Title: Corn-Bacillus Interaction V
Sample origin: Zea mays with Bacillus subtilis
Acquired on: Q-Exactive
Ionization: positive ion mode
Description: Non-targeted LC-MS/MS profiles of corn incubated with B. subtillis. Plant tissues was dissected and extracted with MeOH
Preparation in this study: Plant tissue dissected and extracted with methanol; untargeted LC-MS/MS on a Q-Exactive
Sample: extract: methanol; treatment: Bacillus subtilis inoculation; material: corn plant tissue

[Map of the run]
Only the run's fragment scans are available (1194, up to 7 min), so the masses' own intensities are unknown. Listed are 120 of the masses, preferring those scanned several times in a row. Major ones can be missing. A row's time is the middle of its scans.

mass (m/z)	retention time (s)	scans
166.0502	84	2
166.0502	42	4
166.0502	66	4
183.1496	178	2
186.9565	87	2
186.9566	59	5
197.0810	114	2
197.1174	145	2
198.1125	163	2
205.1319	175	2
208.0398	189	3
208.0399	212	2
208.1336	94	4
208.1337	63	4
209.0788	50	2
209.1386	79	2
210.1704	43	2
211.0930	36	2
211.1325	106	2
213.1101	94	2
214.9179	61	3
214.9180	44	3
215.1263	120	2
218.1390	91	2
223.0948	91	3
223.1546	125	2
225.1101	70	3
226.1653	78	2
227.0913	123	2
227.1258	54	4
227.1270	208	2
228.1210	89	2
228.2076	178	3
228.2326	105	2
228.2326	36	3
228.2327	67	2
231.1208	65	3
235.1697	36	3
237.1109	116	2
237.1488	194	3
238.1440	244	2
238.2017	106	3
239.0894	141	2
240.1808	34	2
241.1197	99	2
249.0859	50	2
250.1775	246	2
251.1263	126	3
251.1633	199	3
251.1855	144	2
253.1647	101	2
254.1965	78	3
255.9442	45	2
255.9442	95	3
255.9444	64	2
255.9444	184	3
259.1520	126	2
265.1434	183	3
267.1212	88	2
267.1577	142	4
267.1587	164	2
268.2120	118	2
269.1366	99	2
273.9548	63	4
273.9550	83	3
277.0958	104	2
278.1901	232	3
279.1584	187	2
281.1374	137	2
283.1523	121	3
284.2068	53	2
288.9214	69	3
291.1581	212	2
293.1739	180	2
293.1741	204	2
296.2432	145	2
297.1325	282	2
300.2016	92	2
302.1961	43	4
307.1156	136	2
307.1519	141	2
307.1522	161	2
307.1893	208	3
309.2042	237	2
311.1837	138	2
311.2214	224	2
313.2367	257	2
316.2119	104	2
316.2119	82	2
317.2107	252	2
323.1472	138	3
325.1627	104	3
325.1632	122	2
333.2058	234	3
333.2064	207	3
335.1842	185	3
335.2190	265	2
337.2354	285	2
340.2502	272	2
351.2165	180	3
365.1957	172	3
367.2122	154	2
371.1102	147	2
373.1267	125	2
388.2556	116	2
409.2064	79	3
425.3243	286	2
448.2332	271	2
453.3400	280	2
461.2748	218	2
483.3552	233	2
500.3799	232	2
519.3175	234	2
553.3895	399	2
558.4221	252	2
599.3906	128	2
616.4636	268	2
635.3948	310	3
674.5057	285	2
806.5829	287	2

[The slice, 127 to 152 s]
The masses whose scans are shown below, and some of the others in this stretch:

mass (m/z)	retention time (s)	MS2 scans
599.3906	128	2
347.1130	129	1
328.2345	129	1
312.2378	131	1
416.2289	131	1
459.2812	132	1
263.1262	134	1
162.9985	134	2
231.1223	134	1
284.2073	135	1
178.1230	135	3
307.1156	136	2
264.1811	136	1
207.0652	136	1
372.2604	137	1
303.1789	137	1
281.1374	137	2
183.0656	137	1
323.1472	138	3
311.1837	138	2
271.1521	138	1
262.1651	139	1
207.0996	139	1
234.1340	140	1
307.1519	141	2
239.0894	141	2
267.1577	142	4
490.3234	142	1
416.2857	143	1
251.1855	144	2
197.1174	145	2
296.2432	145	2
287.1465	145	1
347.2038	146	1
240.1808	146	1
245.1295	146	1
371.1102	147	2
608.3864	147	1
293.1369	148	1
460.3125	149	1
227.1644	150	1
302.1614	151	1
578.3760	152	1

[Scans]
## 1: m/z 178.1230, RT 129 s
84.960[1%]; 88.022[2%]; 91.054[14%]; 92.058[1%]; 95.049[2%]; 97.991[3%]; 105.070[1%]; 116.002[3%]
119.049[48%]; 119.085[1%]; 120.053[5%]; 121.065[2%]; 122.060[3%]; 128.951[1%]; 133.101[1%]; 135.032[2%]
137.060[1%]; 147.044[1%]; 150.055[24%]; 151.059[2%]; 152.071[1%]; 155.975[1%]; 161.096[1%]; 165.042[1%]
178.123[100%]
Ion formula C11H16NO+; adduct and structure open. Estimated probability 0.96.
Fragment ions:
91.054: C7H7+
95.049: C6H7O+
119.049: C8H7O+
122.060: C7H8NO+
178.123: C11H16NO+ (precursor)

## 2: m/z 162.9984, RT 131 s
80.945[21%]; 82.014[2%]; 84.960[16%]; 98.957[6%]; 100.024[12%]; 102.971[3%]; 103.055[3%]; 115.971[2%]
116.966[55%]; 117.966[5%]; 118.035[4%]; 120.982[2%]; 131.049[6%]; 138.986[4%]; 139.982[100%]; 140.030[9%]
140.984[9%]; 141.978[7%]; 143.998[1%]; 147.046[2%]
Reads as inorganic or metal-containing ion. Estimated probability 0.80.

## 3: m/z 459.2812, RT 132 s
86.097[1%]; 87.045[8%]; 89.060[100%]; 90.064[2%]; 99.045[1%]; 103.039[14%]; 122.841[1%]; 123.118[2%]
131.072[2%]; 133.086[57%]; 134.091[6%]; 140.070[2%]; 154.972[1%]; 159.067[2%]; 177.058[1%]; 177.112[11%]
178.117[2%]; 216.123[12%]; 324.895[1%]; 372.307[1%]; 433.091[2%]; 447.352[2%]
Likely decaethylene glycol, OCCOCCOCCOCCOCCOCCOCCOCCOCCOCCO (C20H42O11, [M+H]+). Estimated probability 0.89. Class: Organooxygen compounds.
Fragment ions:
87.045: C4H7O2+
89.060: C4H9O2+
103.039: C4H7O3+
133.086: C6H13O3+
177.112: C8H17O4+
Possible structures for C20H42O11 [M+H]+ (probability):
0.89 decaethylene glycol, OCCOCCOCCOCCOCCOCCOCCOCCOCCOCCO
0.11 other

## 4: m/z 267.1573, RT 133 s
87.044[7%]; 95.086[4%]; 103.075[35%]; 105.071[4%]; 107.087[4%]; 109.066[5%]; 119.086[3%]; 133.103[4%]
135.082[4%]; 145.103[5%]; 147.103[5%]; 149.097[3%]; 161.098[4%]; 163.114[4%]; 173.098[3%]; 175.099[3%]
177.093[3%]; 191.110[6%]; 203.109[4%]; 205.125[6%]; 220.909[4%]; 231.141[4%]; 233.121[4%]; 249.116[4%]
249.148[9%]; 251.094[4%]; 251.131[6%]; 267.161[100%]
Best ion formula, uncertain: C15H23O4+. This scan alone may not settle the call.

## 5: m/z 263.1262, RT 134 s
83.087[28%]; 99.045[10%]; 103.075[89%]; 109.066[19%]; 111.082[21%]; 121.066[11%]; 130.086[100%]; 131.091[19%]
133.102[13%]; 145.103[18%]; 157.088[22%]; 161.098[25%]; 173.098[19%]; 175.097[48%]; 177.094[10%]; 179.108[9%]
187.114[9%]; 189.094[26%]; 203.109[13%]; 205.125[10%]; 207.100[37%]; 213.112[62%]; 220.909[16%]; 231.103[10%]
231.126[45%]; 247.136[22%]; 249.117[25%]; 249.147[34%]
Best ion formula, uncertain: C13H20NaO4+. This spectrum alone may not be enough to confirm it. Much of the strong signal is not assigned to this ion.

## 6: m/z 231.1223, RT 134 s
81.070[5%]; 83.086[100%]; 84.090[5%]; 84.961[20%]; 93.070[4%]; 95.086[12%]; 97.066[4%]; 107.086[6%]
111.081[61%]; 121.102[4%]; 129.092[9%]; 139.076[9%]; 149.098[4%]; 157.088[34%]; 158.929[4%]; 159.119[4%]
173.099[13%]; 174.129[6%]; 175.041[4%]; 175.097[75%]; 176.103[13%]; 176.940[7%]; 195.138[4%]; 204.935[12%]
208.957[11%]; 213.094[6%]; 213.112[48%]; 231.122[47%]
Ion formula C11H19O5+; adduct and structure open. This scan alone may not settle the call. Estimated probability 0.97.
Fragment ions:
81.070: C6H9+
83.086: C6H11+
93.070: C7H9+
95.086: C7H11+
97.066: C6H9O+
107.086: C8H11+
111.081: C7H11O+
121.102: C9H13+
129.092: C7H13O2+
139.076: C8H11O2+
175.097: C8H15O4+
213.112: C11H17O4+
231.122: C11H19O5+ (precursor)
Possible structures for C11H18O5 [M+H]+ (probability):
0.22 8-(oxiran-2-ylmethoxy)-8-oxooctanoic acid, O=C(O)CCCCCCC(=O)OCC1CO1
0.03 O=C1CCCCCCC(=O)OC(CO)CO1 (in silico)
0.75 other

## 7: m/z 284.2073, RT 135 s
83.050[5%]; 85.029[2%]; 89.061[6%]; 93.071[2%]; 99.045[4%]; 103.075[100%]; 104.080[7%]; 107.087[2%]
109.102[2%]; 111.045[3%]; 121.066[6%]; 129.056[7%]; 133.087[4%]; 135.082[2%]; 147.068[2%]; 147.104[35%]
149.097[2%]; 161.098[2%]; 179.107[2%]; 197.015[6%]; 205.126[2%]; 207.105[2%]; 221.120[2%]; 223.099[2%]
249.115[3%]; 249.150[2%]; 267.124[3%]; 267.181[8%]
Ion formula C12H30NO6+; adduct and structure open. Estimated probability 1.00.
Fragment ions:
83.050: C5H7O+
89.061: C4H9O2+
99.045: C5H7O2+
103.075: C5H11O2+
121.066: C8H9O+
129.056: C6H9O3+
133.087: C6H13O3+
267.181: C12H27O6+

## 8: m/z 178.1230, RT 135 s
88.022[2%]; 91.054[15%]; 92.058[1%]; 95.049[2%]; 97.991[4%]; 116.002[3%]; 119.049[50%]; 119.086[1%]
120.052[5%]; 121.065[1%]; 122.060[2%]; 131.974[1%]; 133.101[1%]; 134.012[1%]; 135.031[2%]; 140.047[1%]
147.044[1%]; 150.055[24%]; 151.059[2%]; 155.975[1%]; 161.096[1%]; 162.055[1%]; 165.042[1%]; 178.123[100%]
Ion formula C11H16NO+; adduct and structure open. Estimated probability 0.96.
Fragment ions:
91.054: C7H7+
95.049: C6H7O+
119.049: C8H7O+
122.060: C7H8NO+
178.123: C11H16NO+ (precursor)

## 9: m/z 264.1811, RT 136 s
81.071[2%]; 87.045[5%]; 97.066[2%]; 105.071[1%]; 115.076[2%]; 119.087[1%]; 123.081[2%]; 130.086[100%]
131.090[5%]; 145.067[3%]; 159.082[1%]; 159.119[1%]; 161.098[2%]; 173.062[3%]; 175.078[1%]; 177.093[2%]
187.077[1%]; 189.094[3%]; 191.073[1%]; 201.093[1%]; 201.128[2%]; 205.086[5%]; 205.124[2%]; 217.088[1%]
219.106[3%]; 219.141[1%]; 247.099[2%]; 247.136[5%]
Best ion formula, uncertain: C12H26NO5+. Estimated probability 0.61.
Fragment ions:
87.045: C4H7O2+
130.086: C6H12NO2+

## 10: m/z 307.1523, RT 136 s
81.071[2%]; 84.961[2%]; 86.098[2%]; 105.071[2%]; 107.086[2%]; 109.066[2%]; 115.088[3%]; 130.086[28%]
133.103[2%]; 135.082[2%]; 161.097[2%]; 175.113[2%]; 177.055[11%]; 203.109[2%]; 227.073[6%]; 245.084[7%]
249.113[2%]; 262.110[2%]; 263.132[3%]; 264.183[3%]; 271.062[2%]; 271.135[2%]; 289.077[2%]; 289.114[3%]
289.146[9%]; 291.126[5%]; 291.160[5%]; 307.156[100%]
By mass alone: 135.082 C9H11O+, 133.103 C10H13+, 115.088 C5H11N2O+, 109.066 C7H9O+, 107.086 C8H11+, 105.071 C8H9+, 81.071 C6H9+.

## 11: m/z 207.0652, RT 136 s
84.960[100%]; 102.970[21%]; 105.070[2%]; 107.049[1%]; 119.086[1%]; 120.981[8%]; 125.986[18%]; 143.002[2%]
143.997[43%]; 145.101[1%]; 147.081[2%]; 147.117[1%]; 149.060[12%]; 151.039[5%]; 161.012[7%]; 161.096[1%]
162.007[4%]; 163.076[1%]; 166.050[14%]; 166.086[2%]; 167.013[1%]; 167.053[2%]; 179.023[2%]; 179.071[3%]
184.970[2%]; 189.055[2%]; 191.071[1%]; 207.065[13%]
Probably not a sample metabolite as such: calcium adduct ion, CaC5H15N2O4+. Estimated probability 0.87.

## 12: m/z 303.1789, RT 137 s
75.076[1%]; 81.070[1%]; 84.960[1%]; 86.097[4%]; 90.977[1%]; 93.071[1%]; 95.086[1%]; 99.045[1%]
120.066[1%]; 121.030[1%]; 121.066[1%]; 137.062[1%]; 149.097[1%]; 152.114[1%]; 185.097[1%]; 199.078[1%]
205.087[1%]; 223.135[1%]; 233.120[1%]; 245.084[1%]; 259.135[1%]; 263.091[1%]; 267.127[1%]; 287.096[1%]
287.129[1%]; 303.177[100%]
By mass alone: 149.097 C10H13O+, 121.066 C8H9O+, 99.045 C5H7O2+, 95.086 C7H11+, 93.071 C7H9+, 86.097 C5H12N+, 81.070 C6H9+.

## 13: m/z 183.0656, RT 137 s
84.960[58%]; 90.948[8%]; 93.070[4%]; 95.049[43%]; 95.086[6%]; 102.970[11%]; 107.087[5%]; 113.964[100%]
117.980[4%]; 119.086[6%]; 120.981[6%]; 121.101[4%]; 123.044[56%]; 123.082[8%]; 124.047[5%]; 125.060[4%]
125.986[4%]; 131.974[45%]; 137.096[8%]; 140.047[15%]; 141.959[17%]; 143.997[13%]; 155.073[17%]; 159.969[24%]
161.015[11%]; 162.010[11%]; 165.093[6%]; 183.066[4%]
C9H11O4+; most likely C9H10O4 as [M+H]+. No structure assigned. Much of the strong signal is not assigned to this ion.

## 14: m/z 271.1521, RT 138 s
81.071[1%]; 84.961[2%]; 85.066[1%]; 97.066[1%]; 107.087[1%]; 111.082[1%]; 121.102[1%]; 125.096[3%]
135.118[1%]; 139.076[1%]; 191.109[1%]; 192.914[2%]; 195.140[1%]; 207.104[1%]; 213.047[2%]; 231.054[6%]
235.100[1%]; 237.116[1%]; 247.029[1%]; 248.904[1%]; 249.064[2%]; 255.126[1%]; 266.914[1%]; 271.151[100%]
Reads as inorganic or metal-containing ion. This scan alone may not settle the call. Estimated probability 0.78.

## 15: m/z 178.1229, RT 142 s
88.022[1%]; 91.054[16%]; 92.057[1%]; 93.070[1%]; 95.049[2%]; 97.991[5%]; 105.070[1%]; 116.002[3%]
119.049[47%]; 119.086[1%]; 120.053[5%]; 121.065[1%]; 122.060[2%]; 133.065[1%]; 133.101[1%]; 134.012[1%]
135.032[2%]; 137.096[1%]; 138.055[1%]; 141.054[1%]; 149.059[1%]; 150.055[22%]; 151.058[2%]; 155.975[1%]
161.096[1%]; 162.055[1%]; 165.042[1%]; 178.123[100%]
Ion formula C11H16NO+; adduct and structure open. Estimated probability 0.96.
Fragment ions:
91.054: C7H7+
95.049: C6H7O+
119.049: C8H7O+
122.060: C7H8NO+
178.123: C11H16NO+ (precursor)

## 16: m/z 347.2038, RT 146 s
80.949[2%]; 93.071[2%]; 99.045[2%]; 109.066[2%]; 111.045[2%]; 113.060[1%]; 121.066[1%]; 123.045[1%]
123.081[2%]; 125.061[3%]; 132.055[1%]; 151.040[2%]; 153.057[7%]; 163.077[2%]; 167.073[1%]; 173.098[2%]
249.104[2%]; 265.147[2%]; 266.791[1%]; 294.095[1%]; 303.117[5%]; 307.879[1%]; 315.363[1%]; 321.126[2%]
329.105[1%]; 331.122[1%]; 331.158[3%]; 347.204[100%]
Ion formula C15H32NaO7+; adduct and structure open. This ion alone may not settle the call.

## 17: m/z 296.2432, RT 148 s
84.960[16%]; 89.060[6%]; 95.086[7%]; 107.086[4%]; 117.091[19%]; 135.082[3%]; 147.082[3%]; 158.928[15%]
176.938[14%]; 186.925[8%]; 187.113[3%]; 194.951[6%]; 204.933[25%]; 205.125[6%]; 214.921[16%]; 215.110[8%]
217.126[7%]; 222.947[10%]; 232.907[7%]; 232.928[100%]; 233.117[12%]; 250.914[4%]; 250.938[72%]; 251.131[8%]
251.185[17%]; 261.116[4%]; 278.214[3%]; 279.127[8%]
Reads as inorganic or metal-containing ion. This scan alone may not settle the call. Estimated probability 0.75.

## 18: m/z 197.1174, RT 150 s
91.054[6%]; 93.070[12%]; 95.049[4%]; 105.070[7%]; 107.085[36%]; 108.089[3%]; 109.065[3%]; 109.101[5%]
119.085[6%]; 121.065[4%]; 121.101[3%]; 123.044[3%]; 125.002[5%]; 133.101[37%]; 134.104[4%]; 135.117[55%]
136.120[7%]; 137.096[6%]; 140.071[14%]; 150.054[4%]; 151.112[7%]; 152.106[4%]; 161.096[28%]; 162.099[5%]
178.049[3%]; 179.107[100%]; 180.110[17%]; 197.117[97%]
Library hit: Loliolide; C11H16O3; [M+H]+; CC1(C)CC(O)CC2(C)OC(=O)C=C12. (Organoheterocyclic compounds / Benzofurans).
Fragment ions:
91.054: C7H7+
93.070: C7H9+
95.049: C6H7O+
105.070: C8H9+
107.085: C8H11+
109.065: C7H9O+
109.101: C8H13+
119.085: C9H11+
121.065: C8H9O+
123.044: C7H7O2+
133.101: C10H13+
135.117: C10H15+
137.096: C9H13O+
151.112: C10H15O+
161.096: C11H13O+
179.107: C11H15O2+
197.117: C11H17O3+ (precursor)

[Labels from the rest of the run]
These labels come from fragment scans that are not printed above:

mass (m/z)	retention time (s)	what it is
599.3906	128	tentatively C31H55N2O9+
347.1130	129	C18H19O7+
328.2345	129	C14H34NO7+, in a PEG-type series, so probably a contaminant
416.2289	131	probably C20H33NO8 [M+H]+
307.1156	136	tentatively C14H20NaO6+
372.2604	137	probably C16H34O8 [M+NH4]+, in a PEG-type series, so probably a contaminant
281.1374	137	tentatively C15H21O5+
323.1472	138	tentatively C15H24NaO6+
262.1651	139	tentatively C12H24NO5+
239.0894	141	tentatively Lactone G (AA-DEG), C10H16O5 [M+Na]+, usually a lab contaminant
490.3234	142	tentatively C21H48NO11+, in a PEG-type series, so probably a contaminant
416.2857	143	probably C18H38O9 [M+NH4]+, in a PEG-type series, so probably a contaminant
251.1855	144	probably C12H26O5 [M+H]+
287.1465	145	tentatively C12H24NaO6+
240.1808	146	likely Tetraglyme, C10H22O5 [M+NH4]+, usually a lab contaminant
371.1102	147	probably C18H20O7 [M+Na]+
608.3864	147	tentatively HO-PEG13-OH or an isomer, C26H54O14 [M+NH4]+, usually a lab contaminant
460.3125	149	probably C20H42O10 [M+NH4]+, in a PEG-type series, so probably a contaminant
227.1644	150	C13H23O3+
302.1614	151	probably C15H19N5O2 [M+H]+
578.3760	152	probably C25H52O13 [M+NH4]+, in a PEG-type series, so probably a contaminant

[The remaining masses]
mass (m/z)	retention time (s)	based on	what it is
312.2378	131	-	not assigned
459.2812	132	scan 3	likely decaethylene glycol, C20H42O11 [M+H]+, usually a lab contaminant
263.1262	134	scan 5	tentatively C13H20NaO4+ (the spectrum may be mixed)
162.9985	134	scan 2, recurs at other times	probably an inorganic or metal-containing ion (perhaps background, or a peak's tail)
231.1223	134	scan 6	probably C11H19O5+
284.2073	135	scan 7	C12H30NO6+, in a PEG-type series, so probably a contaminant
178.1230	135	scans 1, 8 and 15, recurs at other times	C11H16NO+ (perhaps background, or a peak's tail)
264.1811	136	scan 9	tentatively C12H26NO5+
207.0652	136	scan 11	probably a calcium adduct ion
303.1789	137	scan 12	not assigned
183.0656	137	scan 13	probably C9H10O4 [M+H]+ (the spectrum may be mixed)
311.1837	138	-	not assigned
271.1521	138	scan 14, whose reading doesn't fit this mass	not assigned
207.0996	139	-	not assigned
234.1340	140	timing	probably [M+NH4]+ of the molecule that gives 239.0894 (tentatively Lactone G (AA-DEG)), usually a lab contaminant
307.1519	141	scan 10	not assigned
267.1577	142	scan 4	tentatively C15H23O4+
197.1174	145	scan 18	putatively Loliolide, C11H16O3 [M+H]+
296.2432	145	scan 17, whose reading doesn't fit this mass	not assigned
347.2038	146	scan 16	probably C15H32NaO7+
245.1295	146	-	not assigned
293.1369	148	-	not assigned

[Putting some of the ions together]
- At 141 s, 2 masses probably come from one molecule, tentatively Lactone G (AA-DEG) (C10H16O5), usually a lab contaminant: 239.0894 [M+Na]+ and 234.1340 [M+NH4]+.